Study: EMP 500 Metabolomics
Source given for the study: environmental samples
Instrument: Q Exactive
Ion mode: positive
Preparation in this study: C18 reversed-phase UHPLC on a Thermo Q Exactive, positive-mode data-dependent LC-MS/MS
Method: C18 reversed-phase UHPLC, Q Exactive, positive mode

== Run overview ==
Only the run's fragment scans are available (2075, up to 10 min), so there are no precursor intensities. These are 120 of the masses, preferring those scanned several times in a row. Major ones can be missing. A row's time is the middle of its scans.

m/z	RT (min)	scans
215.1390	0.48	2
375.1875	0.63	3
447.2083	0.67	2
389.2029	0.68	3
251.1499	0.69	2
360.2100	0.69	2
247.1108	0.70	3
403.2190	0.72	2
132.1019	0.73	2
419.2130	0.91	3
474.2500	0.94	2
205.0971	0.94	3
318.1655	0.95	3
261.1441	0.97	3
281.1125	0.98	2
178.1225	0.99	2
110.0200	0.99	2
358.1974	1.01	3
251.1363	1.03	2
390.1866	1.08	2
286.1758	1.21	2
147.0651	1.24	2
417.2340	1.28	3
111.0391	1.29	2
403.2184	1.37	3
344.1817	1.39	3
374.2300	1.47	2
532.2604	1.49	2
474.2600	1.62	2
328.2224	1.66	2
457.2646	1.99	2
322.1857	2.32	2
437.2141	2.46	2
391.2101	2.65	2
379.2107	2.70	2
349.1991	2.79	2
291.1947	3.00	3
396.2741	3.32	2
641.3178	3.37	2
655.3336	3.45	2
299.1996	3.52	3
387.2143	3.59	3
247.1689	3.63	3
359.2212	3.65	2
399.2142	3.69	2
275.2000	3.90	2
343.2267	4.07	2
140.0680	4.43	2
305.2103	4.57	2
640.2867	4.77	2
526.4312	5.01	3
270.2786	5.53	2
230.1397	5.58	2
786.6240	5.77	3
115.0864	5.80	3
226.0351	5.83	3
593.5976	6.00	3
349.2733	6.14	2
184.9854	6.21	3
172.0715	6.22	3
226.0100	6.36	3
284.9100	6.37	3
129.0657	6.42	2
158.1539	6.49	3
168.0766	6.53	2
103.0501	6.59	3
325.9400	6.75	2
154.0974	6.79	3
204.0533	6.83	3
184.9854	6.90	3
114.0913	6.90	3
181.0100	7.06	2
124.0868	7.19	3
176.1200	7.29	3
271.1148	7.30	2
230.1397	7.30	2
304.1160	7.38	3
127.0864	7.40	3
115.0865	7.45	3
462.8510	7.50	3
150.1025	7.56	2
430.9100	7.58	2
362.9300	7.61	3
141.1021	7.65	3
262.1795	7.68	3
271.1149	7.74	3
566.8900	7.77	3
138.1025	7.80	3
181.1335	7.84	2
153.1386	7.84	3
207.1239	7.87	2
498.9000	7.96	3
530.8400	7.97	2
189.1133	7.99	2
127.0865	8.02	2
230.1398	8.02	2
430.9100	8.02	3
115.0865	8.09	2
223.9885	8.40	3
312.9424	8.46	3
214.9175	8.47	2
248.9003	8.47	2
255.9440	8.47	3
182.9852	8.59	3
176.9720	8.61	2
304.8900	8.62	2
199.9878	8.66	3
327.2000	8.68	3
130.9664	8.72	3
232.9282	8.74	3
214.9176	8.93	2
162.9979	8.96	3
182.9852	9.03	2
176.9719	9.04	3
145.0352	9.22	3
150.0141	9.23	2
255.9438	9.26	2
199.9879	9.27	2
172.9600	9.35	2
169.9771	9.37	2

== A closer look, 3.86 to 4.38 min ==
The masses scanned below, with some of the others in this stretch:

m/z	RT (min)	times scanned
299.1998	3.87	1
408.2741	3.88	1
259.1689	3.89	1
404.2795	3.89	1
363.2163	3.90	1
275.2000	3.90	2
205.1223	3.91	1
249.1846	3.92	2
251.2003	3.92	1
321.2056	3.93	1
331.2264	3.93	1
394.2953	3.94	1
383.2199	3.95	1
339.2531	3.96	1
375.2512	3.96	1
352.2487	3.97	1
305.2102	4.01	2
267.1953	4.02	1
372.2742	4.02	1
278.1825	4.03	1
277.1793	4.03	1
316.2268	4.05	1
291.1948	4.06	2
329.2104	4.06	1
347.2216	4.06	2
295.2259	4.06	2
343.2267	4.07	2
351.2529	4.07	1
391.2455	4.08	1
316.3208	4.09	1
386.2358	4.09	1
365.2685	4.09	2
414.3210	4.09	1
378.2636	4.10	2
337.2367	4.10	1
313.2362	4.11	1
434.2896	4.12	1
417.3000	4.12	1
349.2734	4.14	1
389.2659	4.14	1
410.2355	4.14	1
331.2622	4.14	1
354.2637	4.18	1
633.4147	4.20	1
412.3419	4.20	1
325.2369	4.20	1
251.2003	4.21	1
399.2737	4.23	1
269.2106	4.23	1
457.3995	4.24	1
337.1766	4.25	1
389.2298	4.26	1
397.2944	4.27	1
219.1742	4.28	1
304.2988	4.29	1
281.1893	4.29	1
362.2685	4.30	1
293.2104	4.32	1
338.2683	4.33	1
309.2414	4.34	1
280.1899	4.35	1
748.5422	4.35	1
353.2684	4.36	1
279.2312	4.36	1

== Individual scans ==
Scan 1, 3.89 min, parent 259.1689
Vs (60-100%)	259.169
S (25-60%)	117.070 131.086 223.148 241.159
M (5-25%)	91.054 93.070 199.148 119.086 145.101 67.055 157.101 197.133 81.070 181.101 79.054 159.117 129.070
Assigned product ions: 223.148 C17H19+, 131.086 C10H11+, 117.070 C9H9+. The ion is C17H23O2+. Confidence 1.00.

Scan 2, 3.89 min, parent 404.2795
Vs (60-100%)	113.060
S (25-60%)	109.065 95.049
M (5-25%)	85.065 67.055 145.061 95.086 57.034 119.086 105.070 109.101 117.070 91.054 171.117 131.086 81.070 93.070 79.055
Ion formula probably C24H38NO4+. This scan alone may not settle the call. Confidence 0.88.

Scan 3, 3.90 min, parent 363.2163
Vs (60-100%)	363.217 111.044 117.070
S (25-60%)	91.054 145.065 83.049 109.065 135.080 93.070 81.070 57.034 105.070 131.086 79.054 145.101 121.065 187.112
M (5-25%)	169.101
The ion is C21H31O5+. Confidence 1.00.

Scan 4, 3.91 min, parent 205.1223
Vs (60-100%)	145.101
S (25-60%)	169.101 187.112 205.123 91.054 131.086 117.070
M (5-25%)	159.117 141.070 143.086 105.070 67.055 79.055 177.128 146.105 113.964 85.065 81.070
Assigned product ions: 187.112 C13H15O+, 169.101 C13H13+, 145.101 C11H13+. The ion is C13H17O2+. Confidence 0.99.

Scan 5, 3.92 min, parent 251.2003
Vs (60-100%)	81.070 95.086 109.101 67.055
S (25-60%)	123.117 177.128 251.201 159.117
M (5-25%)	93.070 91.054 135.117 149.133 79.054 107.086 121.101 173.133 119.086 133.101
Assigned product ions: 177.128 C12H17O+, 123.117 C9H15+, 109.101 C8H13+, 95.086 C7H11+, 81.070 C6H9+, 67.055 C5H7+. The ion is C16H27O2+. Confidence 1.00.

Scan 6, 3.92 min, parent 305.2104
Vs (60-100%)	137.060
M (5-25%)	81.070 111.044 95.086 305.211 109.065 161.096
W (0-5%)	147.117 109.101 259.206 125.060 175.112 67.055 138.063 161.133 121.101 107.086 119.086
Peaks explained: 161.096 C11H13O+, 137.060 C8H9O2+, 111.044 C6H7O2+, 109.065 C7H9O+, 95.086 C7H11+, 81.070 C6H9+. The ion is C19H29O3+. Confidence 0.98.

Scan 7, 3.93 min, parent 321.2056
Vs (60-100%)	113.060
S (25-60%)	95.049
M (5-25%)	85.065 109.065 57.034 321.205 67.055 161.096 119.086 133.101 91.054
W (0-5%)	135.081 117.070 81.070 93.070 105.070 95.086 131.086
Assigned product ions: 113.060 C6H9O2+, 95.049 C6H7O+, 85.065 C5H9O+. Likely formula C19H28O4 ([M+H]+, ion C19H29O4+). Confidence 0.82.

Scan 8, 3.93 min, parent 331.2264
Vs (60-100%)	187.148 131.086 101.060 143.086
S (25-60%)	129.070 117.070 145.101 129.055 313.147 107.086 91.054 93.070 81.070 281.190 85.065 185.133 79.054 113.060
Assigned product ions: 187.148 C14H19+, 143.086 C11H11+, 131.086 C10H11+, 129.070 C10H9+, 117.070 C9H9+, 101.060 C5H9O2+. The ion is C21H31O3+. Confidence 1.00.

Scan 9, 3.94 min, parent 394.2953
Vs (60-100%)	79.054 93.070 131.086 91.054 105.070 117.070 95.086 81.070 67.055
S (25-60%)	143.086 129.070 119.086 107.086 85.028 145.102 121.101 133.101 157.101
Assigned product ions: 93.070 C7H9+, 79.054 C6H7+. The ion is C23H40NO4+. Confidence 1.00.

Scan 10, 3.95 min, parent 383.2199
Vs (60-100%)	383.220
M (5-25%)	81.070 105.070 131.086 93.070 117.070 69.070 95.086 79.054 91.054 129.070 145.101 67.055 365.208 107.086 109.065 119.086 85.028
Ion formula probably C22H32NaO4+. This ion alone may not settle the call. Confidence 0.84.

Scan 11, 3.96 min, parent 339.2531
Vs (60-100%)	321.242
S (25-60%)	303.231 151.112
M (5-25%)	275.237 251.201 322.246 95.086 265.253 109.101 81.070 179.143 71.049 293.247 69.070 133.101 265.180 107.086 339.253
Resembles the [M+H]+ spectrum of FA 18:2;O (m/z 297.2424); the precursor differs by +C2H2O. That gives C20H34O4 ([M+H]+). Treat the relationship as a lead only.

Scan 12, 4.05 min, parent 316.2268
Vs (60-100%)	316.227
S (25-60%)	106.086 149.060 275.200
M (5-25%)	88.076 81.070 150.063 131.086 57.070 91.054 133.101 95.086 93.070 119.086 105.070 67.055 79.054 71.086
Peaks explained: 275.200 C18H27O2+, 149.060 C9H9O2+, 81.070 C6H9+. The ion is C20H30NO2+. Confidence 1.00.

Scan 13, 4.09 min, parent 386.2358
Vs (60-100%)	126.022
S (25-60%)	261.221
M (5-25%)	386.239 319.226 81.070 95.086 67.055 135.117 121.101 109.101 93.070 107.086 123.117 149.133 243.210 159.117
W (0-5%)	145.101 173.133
Fragment formulas: 319.226 C20H31O3+, 261.221 C18H29O+, 126.022 C2H8NO3S+. A weak lead: FA 18:3 amide of taurine, C20H35NO4S, [M+H]+. Confidence 0.79.

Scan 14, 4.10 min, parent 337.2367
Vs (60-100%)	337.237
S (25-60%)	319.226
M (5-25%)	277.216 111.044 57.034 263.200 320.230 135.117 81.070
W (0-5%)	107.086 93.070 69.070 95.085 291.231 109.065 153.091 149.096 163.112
Assigned ions: 319.226 C20H31O3+, 135.117 C10H15+, 107.086 C8H11+, 93.070 C7H9+, 81.070 C6H9+, 69.070 C5H9+. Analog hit: FA 18:2;O3 | [M+H-2H2O]+ | delta +44.0262 | +C2H4O. Ion formula C20H33O4+. Treat the relationship as a lead only.

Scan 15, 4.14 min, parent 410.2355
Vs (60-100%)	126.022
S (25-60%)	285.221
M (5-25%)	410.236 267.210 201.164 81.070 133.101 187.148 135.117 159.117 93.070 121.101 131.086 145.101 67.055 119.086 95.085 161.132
Assigned ions: 285.221 C20H29O+, 126.022 C2H8NO3S+. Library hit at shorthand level: FA 20:5 amide of taurine | C22H35NO4S | [M+H]+. Double-bond position and branching are not determined.

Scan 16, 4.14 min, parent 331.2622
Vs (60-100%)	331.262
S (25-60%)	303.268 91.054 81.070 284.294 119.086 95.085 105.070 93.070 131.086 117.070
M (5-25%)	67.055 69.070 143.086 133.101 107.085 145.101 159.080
Fragments: 303.268 C21H35O+, 91.054 C7H7+, 81.070 C6H9+. The ion is C22H35O2+. Confidence 1.00.

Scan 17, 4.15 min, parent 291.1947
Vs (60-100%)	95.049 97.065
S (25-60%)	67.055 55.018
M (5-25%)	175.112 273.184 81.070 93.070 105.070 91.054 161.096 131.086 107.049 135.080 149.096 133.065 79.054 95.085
Fragments: 97.065 C6H9O+, 95.049 C6H7O+, 67.055 C5H7+. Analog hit: FA 18:3;O2 | [M+H-H2O]+ | delta -2.0157 | -H2. Ion formula C18H27O3+. The formula is firmer than the structure.

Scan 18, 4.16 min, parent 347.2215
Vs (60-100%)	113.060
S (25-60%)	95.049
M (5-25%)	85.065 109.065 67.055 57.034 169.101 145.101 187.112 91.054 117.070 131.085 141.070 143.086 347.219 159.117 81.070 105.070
Fragment formulas: 113.060 C6H9O2+, 109.065 C7H9O+, 95.049 C6H7O+, 85.065 C5H9O+. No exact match. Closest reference: 21-hydroxyprogesterone64-85-7, CC12CCC(=O)C=C1CCC1C2CCC2(C)C(C(=O)CO)CCC12 ([M+H]+ 331.2268), shifted by +15.9949 (+O). Likely C21H30O4, observed as [M+H]+. The formula is firmer than the structure.

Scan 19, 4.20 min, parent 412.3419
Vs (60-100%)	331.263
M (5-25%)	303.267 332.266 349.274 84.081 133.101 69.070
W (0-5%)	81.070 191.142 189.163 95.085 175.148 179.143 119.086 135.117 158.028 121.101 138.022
Peaks explained: 331.263 C22H35O2+, 303.267 C21H35O+. Likely formula C24H42O4 ([M+NH4]+, ion C24H46NO4+). Confidence 0.93.

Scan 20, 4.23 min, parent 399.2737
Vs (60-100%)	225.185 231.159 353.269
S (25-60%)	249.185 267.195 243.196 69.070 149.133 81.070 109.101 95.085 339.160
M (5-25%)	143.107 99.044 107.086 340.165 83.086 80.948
Losses from the precursor: CH2O2 to 353.269. Fragment formulas: 353.269 C21H37O4+, 231.159 C12H23O4+, 225.185 C14H25O2+. Likely formula C22H38O6 ([M+H]+, ion C22H39O6+). Confidence 0.80.

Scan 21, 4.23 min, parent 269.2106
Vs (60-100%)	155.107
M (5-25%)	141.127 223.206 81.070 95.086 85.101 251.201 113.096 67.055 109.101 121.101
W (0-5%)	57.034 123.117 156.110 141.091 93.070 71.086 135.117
Fragments: 223.206 C15H27O+, 155.107 C9H15O2+, 141.127 C9H17O+, 95.086 C7H11+, 85.101 C6H13+, 81.070 C6H9+. The ion is C16H29O3+. Confidence 0.99.

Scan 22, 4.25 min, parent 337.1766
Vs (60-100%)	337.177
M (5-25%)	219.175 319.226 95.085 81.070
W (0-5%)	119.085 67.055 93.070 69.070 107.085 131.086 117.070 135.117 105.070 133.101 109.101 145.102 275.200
Peaks explained: 219.175 C15H23O+, 119.085 C9H11+, 95.085 C7H11+, 93.070 C7H9+, 81.070 C6H9+, 67.055 C5H7+. Likely formula C20H26O3 ([M+Na]+, ion C20H26NaO3+). Confidence 0.97.
Ranked candidates for C20H26O3 [M+Na]+: Estradiol acetate, CC(=O)Oc1ccc2c(c1)CCC1C2CCC2(C)C(O)CCC12: 40%; CC12CCc3occc3C1CCC13CC(CCC12)C(O)(C=O)C3: 4%; Momilactone A, C=CC1(C)CCC2C(=CC3OC(=O)C4(C)C(=O)CCC2(C)C34)C1: 3%; not listed: 53%

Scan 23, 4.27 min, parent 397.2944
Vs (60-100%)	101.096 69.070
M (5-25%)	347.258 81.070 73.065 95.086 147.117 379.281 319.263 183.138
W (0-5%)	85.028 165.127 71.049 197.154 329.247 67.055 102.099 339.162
Likely formula C23H40O5 ([M+H]+, ion C23H41O5+). Confidence 0.80.

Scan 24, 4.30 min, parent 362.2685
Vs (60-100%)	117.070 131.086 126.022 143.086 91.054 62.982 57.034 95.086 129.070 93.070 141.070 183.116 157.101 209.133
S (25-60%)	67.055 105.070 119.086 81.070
Fragments: 143.086 C11H11+, 131.086 C10H11+, 117.070 C9H9+. Likely formula C22H32O3 ([M+NH4]+, ion C22H36NO3+). Confidence 0.97.

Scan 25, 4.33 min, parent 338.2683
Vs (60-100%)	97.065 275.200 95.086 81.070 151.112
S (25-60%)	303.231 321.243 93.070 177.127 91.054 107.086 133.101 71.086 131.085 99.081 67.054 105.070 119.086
Fragments: 275.200 C18H27O2+, 97.065 C6H9O+, 95.086 C7H11+, 81.070 C6H9+. Likely formula C20H32O3 ([M+NH4]+, ion C20H36NO3+). Confidence 0.95.

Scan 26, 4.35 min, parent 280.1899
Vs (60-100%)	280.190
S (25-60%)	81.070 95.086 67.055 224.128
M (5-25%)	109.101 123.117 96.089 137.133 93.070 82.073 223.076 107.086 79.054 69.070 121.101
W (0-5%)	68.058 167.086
Peaks explained: 224.128 C12H18NO3+, 95.086 C7H11+, 81.070 C6H9+, 67.055 C5H7+. The ion is C16H26NO3+. Confidence 0.99.

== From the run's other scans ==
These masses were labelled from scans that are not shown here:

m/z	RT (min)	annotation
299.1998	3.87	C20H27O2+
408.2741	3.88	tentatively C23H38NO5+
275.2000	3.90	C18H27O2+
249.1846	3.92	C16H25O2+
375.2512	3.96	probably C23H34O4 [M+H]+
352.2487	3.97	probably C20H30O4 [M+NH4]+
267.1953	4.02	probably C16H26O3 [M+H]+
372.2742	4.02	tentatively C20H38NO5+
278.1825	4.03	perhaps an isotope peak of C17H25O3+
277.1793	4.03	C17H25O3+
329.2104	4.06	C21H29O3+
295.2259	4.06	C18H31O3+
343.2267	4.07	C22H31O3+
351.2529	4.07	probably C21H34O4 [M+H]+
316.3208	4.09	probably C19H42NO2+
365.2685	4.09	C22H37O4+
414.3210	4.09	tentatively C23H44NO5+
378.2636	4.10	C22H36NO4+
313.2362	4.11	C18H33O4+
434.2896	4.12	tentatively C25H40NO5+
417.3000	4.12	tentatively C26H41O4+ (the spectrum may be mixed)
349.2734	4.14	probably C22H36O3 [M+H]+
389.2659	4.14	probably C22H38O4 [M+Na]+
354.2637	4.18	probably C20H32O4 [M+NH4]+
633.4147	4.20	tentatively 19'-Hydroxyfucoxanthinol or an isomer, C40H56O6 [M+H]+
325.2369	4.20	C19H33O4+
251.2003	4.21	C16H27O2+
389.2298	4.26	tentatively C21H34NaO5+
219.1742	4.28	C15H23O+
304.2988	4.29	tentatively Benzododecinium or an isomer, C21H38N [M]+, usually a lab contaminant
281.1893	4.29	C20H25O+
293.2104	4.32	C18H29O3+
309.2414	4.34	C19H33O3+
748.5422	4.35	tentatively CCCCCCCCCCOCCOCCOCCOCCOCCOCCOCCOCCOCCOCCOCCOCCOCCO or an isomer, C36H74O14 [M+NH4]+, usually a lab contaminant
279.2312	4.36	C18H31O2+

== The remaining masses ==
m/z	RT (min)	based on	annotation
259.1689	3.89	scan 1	C17H23O2+
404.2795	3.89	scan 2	tentatively C24H38NO4+
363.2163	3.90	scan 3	C21H31O5+
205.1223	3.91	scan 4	C13H17O2+
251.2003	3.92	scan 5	C16H27O2+
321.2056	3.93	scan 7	probably C19H28O4 [M+H]+
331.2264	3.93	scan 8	C21H31O3+
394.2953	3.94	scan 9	C23H40NO4+
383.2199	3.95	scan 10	tentatively C22H32NaO4+
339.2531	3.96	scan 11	probably C20H34O4 [M+H]+
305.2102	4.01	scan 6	C19H29O3+
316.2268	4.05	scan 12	C20H30NO2+
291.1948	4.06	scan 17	C18H27O3+
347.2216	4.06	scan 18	probably C21H30O4 [M+H]+
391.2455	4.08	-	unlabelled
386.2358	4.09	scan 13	tentatively FA 18:3 amide of taurine, C20H35NO4S [M+H]+
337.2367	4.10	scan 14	C20H33O4+
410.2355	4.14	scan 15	putatively FA 20:5 amide of taurine, C22H35NO4S [M+H]+
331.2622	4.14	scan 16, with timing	probably [M+H-H2O]+ of the molecule that gives 349.2734 (C22H36O3)
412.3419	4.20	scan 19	probably C24H42O4 [M+NH4]+
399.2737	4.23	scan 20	probably C22H38O6 [M+H]+
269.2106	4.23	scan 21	C16H29O3+
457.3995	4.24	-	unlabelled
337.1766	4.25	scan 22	probably C20H26O3 [M+Na]+
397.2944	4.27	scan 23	probably C23H40O5 [M+H]+
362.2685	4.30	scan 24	probably C22H32O3 [M+NH4]+
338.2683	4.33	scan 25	probably C20H32O3 [M+NH4]+
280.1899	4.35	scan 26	C16H26NO3+
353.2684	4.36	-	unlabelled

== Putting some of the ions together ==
- At 4.14 min, 2 masses probably come from one molecule, C22H36O3: 349.2734 [M+H]+ and 331.2622 [M+H-H2O]+.